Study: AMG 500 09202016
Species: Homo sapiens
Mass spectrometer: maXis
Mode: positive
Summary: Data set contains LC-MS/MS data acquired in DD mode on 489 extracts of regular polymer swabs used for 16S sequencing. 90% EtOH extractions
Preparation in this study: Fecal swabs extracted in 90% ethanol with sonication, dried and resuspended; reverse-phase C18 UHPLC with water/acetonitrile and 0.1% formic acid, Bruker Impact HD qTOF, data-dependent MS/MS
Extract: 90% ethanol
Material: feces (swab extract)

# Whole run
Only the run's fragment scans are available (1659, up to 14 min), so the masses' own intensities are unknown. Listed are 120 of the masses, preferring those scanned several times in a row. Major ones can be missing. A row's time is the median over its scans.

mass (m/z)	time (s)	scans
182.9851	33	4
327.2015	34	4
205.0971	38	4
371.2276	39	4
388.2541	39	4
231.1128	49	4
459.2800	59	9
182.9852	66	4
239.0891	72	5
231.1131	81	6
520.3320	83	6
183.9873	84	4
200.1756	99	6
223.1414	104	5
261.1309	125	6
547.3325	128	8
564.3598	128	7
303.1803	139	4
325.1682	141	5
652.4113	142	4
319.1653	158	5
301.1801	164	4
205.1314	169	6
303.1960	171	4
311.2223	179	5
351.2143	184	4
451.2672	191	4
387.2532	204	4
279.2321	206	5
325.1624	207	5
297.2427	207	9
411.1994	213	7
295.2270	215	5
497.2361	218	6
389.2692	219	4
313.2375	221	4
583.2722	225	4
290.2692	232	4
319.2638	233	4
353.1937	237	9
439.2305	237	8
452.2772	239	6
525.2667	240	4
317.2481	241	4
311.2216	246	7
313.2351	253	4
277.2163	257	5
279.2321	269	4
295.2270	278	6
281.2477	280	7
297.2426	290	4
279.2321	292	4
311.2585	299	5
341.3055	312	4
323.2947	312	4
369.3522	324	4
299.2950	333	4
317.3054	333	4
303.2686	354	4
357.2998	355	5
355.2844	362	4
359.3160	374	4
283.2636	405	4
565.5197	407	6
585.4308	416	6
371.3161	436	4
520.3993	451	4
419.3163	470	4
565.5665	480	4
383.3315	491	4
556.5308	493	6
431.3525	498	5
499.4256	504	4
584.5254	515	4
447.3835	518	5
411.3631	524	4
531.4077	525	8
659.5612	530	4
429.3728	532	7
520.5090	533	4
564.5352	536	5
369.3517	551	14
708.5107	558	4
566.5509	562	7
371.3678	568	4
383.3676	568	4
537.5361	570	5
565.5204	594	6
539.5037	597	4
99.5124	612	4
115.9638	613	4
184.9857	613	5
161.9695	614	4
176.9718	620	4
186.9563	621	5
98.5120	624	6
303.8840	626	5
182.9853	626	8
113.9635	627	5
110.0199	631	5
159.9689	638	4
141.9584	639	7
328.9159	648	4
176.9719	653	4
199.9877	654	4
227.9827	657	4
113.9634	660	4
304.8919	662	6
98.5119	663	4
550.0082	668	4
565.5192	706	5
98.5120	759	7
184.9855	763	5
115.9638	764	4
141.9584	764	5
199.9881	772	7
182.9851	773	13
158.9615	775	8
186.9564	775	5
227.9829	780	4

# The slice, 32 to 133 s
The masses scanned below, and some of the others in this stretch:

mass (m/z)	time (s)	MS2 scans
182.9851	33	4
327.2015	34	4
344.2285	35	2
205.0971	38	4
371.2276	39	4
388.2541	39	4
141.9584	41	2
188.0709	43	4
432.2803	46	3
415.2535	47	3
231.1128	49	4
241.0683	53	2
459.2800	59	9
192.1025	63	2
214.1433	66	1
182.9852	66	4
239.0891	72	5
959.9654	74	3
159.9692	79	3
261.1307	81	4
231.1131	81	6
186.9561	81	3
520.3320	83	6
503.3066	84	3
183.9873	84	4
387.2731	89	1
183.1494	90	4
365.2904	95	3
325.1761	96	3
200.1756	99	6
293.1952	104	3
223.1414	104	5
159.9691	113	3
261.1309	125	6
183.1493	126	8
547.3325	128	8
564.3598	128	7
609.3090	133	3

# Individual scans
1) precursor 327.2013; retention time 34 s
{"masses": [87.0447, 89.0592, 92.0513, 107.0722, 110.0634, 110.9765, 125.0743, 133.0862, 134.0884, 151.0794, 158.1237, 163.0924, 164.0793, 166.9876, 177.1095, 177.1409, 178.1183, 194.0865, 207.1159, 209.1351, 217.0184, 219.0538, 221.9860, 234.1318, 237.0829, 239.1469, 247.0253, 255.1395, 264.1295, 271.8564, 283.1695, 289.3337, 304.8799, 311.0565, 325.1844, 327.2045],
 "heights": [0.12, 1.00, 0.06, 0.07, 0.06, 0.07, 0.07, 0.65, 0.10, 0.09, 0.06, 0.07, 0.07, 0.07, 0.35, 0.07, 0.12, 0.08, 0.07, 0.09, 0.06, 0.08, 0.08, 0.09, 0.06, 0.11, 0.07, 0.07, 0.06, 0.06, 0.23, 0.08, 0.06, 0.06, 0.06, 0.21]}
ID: [M+H]+ of C14H30O8: heptaethylene glycol, OCCOCCOCCOCCOCCOCCOCCO. Class: Organooxygen compounds.
Chance of each structure for C14H30O8 [M+H]+:
- heptaethylene glycol, OCCOCCOCCOCCOCCOCCOCCO, p=1.00
- something else, p=0.00

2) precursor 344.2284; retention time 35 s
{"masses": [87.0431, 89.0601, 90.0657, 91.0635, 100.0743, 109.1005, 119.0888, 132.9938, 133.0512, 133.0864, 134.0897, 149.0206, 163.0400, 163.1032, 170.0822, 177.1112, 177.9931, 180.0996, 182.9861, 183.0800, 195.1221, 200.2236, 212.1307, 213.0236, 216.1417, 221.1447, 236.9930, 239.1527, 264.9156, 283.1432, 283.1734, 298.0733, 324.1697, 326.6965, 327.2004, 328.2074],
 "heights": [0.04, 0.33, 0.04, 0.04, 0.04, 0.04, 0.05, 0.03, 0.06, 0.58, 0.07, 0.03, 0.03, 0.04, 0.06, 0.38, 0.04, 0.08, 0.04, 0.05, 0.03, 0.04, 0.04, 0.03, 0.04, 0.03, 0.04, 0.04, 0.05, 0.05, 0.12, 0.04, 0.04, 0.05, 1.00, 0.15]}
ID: Elutes with scan 1, and together they fit one molecule, C14H30O8, as [M+H]+ there and [M+NH4]+ here. [M+NH4]+ of C14H30O8; best candidate, uncertain: heptaethylene glycol, OCCOCCOCCOCCOCCOCCOCCO. Class: Organooxygen compounds.
Chance of each structure for C14H30O8 [M+NH4]+:
- heptaethylene glycol, OCCOCCOCCOCCOCCOCCOCCO, p=0.64
- something else, p=0.36

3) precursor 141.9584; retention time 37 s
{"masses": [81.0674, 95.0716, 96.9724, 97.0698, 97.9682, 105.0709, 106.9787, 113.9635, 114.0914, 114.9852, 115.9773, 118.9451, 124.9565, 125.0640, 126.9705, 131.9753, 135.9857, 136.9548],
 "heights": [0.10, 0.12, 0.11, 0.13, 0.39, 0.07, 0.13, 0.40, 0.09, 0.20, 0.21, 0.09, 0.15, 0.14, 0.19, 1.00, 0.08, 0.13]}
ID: Reads as inorganic or metal-containing ion.

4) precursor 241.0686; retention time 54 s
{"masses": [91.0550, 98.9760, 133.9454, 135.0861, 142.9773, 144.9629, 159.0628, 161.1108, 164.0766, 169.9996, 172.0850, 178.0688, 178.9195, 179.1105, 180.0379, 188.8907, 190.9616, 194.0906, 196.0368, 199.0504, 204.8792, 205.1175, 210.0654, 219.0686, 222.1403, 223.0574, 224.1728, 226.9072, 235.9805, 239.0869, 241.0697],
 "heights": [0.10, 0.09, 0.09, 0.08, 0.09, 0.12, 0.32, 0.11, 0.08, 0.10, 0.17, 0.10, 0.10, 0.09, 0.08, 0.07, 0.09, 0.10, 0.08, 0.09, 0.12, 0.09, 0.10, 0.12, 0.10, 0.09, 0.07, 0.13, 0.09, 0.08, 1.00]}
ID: Precursor loses H2O to 223.0574, SO3 to 161.1108.

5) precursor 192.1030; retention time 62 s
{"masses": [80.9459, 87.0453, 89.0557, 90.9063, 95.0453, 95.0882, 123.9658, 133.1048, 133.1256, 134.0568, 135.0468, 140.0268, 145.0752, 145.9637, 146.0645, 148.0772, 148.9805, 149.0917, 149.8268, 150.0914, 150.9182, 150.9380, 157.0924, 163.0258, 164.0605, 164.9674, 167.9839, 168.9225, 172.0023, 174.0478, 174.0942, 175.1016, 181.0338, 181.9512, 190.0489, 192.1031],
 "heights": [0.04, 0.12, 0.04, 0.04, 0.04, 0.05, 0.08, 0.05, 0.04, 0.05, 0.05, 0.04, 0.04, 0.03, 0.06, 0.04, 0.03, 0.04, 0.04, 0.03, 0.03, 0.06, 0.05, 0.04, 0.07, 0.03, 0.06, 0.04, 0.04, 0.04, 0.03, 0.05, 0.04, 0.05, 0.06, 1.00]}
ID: Precursor loses C2H2O to 150.0914. By mass alone: 150.0914 C9H12NO+.

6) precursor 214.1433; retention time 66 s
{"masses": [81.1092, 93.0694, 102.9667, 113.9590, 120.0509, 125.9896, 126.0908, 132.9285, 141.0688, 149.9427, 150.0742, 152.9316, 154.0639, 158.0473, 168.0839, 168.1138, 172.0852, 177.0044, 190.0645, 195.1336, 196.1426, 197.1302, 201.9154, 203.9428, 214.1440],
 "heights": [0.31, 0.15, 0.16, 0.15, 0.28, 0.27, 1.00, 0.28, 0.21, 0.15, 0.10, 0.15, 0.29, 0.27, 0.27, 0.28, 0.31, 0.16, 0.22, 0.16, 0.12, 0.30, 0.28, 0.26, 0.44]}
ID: Ion formula probably C11H20NO3+. A better scan would help confirm this.

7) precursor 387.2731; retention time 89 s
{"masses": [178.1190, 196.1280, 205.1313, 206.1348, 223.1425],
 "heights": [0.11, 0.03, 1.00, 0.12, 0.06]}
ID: Ion formula probably C20H36N4NaO2+. A better scan would help confirm this.

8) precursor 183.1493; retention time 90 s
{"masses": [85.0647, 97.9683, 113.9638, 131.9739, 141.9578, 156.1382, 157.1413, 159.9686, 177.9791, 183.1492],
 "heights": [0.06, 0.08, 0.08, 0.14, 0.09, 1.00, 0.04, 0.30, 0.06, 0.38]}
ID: Likely formula C10H18N2O ([M+H]+, ion C10H19N2O+).

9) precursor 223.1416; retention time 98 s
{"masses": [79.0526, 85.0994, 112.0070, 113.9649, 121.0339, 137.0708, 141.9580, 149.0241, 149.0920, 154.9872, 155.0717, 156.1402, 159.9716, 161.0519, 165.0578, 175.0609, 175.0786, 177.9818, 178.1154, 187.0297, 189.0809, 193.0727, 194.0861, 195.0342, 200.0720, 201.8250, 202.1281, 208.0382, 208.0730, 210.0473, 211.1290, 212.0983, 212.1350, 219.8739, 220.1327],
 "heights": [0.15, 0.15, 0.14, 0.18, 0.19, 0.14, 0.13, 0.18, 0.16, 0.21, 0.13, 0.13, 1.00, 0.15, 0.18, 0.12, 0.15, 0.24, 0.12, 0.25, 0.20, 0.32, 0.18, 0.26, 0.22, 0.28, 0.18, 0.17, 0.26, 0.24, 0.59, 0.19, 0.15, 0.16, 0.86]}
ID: Ion formula probably C10H20N2NaO2+. Another ion of the same compound would help confirm this. Much of the strong signal is not assigned to this ion.

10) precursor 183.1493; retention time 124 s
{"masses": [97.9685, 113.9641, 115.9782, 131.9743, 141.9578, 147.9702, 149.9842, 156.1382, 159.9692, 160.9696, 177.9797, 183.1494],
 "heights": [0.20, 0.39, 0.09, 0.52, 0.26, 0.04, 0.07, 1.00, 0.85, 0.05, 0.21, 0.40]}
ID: Likely formula C10H18N2O ([M+H]+, ion C10H19N2O+). Much of the strong signal is not assigned to this ion.

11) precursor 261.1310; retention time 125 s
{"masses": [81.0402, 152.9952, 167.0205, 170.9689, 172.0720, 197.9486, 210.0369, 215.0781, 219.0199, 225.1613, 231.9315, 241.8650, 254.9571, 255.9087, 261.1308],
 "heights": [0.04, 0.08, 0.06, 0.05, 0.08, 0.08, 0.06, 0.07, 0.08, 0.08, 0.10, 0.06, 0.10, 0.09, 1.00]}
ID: Composition C10H22NaO6+; not identified further. Another ion of the same compound would help confirm this.

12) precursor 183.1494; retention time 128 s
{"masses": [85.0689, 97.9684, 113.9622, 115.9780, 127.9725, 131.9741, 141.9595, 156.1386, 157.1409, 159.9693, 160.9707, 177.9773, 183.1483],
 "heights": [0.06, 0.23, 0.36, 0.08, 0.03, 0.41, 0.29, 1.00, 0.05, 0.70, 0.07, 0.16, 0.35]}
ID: Likely formula C10H18N2O ([M+H]+, ion C10H19N2O+). Much of the strong signal is not assigned to this ion.

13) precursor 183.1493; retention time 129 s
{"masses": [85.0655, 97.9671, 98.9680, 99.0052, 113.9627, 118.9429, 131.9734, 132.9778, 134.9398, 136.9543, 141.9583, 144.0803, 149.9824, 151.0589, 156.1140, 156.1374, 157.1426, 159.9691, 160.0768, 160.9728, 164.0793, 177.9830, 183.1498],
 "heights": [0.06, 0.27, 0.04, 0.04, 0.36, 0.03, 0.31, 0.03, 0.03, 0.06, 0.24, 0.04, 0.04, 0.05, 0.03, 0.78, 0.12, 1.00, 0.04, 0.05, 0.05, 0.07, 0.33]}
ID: Likely formula C10H18N2O ([M+H]+, ion C10H19N2O+). Much of the strong signal is not assigned to this ion.

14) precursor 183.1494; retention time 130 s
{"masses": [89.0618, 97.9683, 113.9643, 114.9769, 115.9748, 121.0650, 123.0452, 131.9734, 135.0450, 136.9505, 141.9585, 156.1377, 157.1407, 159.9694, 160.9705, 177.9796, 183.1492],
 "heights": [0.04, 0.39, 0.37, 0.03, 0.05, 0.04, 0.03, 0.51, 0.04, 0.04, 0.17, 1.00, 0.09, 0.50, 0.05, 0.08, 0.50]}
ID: Likely formula C10H18N2O ([M+H]+, ion C10H19N2O+). Much of the strong signal is not assigned to this ion.

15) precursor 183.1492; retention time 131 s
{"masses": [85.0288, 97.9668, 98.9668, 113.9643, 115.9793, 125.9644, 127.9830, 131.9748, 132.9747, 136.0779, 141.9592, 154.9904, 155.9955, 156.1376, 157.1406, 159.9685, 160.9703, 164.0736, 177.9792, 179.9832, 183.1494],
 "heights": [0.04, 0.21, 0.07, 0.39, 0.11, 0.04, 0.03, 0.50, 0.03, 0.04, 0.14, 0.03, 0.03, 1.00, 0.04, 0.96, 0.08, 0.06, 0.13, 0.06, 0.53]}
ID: Likely formula C10H18N2O ([M+H]+, ion C10H19N2O+). Much of the strong signal is not assigned to this ion.

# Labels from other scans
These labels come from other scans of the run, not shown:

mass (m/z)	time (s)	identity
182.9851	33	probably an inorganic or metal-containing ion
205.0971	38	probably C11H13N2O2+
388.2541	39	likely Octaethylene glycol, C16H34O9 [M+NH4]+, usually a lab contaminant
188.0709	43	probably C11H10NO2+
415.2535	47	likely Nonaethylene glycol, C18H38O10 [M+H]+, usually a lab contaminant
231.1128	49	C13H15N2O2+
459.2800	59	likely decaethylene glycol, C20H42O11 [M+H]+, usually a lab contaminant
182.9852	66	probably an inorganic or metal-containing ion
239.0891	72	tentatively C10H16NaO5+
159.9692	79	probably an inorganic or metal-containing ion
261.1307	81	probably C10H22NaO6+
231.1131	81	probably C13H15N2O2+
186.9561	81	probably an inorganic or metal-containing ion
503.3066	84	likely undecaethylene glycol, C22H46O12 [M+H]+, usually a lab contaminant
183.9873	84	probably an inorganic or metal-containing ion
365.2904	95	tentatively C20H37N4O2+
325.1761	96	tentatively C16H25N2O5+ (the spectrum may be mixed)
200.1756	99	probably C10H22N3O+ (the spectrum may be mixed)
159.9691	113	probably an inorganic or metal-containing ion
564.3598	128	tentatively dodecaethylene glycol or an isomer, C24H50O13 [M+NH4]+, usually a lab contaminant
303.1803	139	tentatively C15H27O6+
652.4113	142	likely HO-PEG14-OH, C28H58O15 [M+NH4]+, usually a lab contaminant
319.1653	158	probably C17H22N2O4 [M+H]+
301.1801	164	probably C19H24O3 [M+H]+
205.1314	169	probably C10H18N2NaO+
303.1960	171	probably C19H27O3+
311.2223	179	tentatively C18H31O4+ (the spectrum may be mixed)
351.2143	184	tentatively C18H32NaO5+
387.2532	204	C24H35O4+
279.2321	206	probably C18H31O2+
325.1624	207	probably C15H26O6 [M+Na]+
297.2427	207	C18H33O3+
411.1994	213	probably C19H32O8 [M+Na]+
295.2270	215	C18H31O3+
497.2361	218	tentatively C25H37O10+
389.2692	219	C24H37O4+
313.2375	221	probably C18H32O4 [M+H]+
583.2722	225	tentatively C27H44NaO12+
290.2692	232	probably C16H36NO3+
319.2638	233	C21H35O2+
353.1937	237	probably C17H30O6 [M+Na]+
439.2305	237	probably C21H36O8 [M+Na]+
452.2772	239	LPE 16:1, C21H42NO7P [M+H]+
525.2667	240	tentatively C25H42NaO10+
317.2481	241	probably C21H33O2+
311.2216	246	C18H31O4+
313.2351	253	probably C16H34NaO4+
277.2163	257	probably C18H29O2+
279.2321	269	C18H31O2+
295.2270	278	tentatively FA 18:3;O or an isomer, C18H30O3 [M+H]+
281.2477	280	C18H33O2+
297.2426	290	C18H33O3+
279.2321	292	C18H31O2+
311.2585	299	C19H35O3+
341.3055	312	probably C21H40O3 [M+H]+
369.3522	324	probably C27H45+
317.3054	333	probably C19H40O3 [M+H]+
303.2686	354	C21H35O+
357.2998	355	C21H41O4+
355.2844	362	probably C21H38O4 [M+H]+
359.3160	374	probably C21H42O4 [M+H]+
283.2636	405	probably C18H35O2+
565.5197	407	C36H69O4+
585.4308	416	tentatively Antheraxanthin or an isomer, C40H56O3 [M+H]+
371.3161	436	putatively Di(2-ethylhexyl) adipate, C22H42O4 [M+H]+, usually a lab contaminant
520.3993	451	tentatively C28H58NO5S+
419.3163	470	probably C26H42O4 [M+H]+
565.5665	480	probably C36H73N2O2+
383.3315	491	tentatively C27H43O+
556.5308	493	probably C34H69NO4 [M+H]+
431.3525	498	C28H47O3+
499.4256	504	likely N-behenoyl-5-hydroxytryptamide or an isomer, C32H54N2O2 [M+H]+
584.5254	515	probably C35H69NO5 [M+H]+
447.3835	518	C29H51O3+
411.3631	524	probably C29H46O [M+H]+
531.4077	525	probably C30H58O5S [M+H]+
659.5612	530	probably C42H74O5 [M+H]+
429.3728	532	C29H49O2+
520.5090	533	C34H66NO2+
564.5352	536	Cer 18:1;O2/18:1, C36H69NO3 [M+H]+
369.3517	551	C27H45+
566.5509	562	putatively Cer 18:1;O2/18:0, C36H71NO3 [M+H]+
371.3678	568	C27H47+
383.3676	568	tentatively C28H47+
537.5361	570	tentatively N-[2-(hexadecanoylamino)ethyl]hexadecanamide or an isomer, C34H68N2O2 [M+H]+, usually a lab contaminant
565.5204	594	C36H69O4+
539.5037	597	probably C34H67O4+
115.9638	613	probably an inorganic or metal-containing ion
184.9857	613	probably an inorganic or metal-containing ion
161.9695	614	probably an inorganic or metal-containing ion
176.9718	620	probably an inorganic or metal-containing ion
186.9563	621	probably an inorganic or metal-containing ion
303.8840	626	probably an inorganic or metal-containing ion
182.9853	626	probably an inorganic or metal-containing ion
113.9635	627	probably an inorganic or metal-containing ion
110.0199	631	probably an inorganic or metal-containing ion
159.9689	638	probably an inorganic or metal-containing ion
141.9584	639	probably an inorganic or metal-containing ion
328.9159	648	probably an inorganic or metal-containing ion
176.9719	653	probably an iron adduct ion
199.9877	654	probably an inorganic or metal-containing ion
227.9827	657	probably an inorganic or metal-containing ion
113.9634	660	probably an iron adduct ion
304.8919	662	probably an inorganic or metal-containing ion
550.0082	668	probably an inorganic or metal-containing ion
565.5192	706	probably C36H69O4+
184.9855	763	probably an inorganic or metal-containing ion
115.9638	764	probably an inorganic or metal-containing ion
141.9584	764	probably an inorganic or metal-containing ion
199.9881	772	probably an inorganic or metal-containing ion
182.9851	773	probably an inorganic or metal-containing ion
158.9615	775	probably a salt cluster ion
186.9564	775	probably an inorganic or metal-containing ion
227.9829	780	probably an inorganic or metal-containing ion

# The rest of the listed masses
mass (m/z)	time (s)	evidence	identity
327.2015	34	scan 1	heptaethylene glycol, C14H30O8 [M+H]+, usually a lab contaminant
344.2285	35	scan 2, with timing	probably [M+NH4]+ of the molecule that gives 327.2015 (heptaethylene glycol), usually a lab contaminant
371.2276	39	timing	probably [M+H]+ of the molecule that gives 388.2541 (likely Octaethylene glycol), usually a lab contaminant
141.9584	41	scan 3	probably an inorganic or metal-containing ion
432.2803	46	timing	probably [M+NH4]+ of the molecule that gives 415.2535 (likely Nonaethylene glycol), usually a lab contaminant
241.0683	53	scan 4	unlabelled
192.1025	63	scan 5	unlabelled
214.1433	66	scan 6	tentatively C11H20NO3+
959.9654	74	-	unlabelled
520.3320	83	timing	probably [M+NH4]+ of the molecule that gives 503.3066 (likely undecaethylene glycol), usually a lab contaminant
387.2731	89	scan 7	tentatively C20H36N4NaO2+
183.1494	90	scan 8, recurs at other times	probably C10H18N2O [M+H]+ (perhaps background, or a peak's tail)
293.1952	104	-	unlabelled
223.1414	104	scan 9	tentatively C10H20N2NaO2+ (the spectrum may be mixed)
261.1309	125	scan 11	probably C10H22NaO6+
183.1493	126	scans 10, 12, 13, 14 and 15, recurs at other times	probably C10H18N2O [M+H]+ (the spectrum may be mixed) (perhaps background, or a peak's tail)
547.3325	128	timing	probably [M+H]+ of the molecule that gives 564.3598 (tentatively dodecaethylene glycol or an isomer), usually a lab contaminant
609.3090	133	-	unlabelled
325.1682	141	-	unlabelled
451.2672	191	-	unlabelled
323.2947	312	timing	probably [M+H-H2O]+ of the molecule that gives 341.3055 (C21H40O3)
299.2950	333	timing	probably [M+H-H2O]+ of the molecule that gives 317.3054 (C19H40O3)
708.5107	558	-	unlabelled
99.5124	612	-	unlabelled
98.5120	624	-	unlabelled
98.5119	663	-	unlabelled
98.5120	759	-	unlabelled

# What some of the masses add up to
- At 34 s, 2 masses probably come from one molecule, heptaethylene glycol (C14H30O8), usually a lab contaminant: 327.2015 [M+H]+ and 344.2285 [M+NH4]+.
- At 39 s, 2 masses probably come from one molecule, likely Octaethylene glycol (C16H34O9), usually a lab contaminant: 388.2541 [M+NH4]+ and 371.2276 [M+H]+.
- At 47 s, 2 masses probably come from one molecule, likely Nonaethylene glycol (C18H38O10), usually a lab contaminant: 415.2535 [M+H]+ and 432.2803 [M+NH4]+.
- At 84 s, 2 masses probably come from one molecule, likely undecaethylene glycol (C22H46O12), usually a lab contaminant: 503.3066 [M+H]+ and 520.3320 [M+NH4]+.
- At 128 s, 2 masses probably come from one molecule, tentatively dodecaethylene glycol or an isomer (C24H50O13), usually a lab contaminant: 564.3598 [M+NH4]+ and 547.3325 [M+H]+.
- At 312 s, 2 masses probably come from one molecule, C21H40O3: 341.3055 [M+H]+ and 323.2947 [M+H-H2O]+.
- At 333 s, 2 masses probably come from one molecule, C19H40O3: 317.3054 [M+H]+ and 299.2950 [M+H-H2O]+.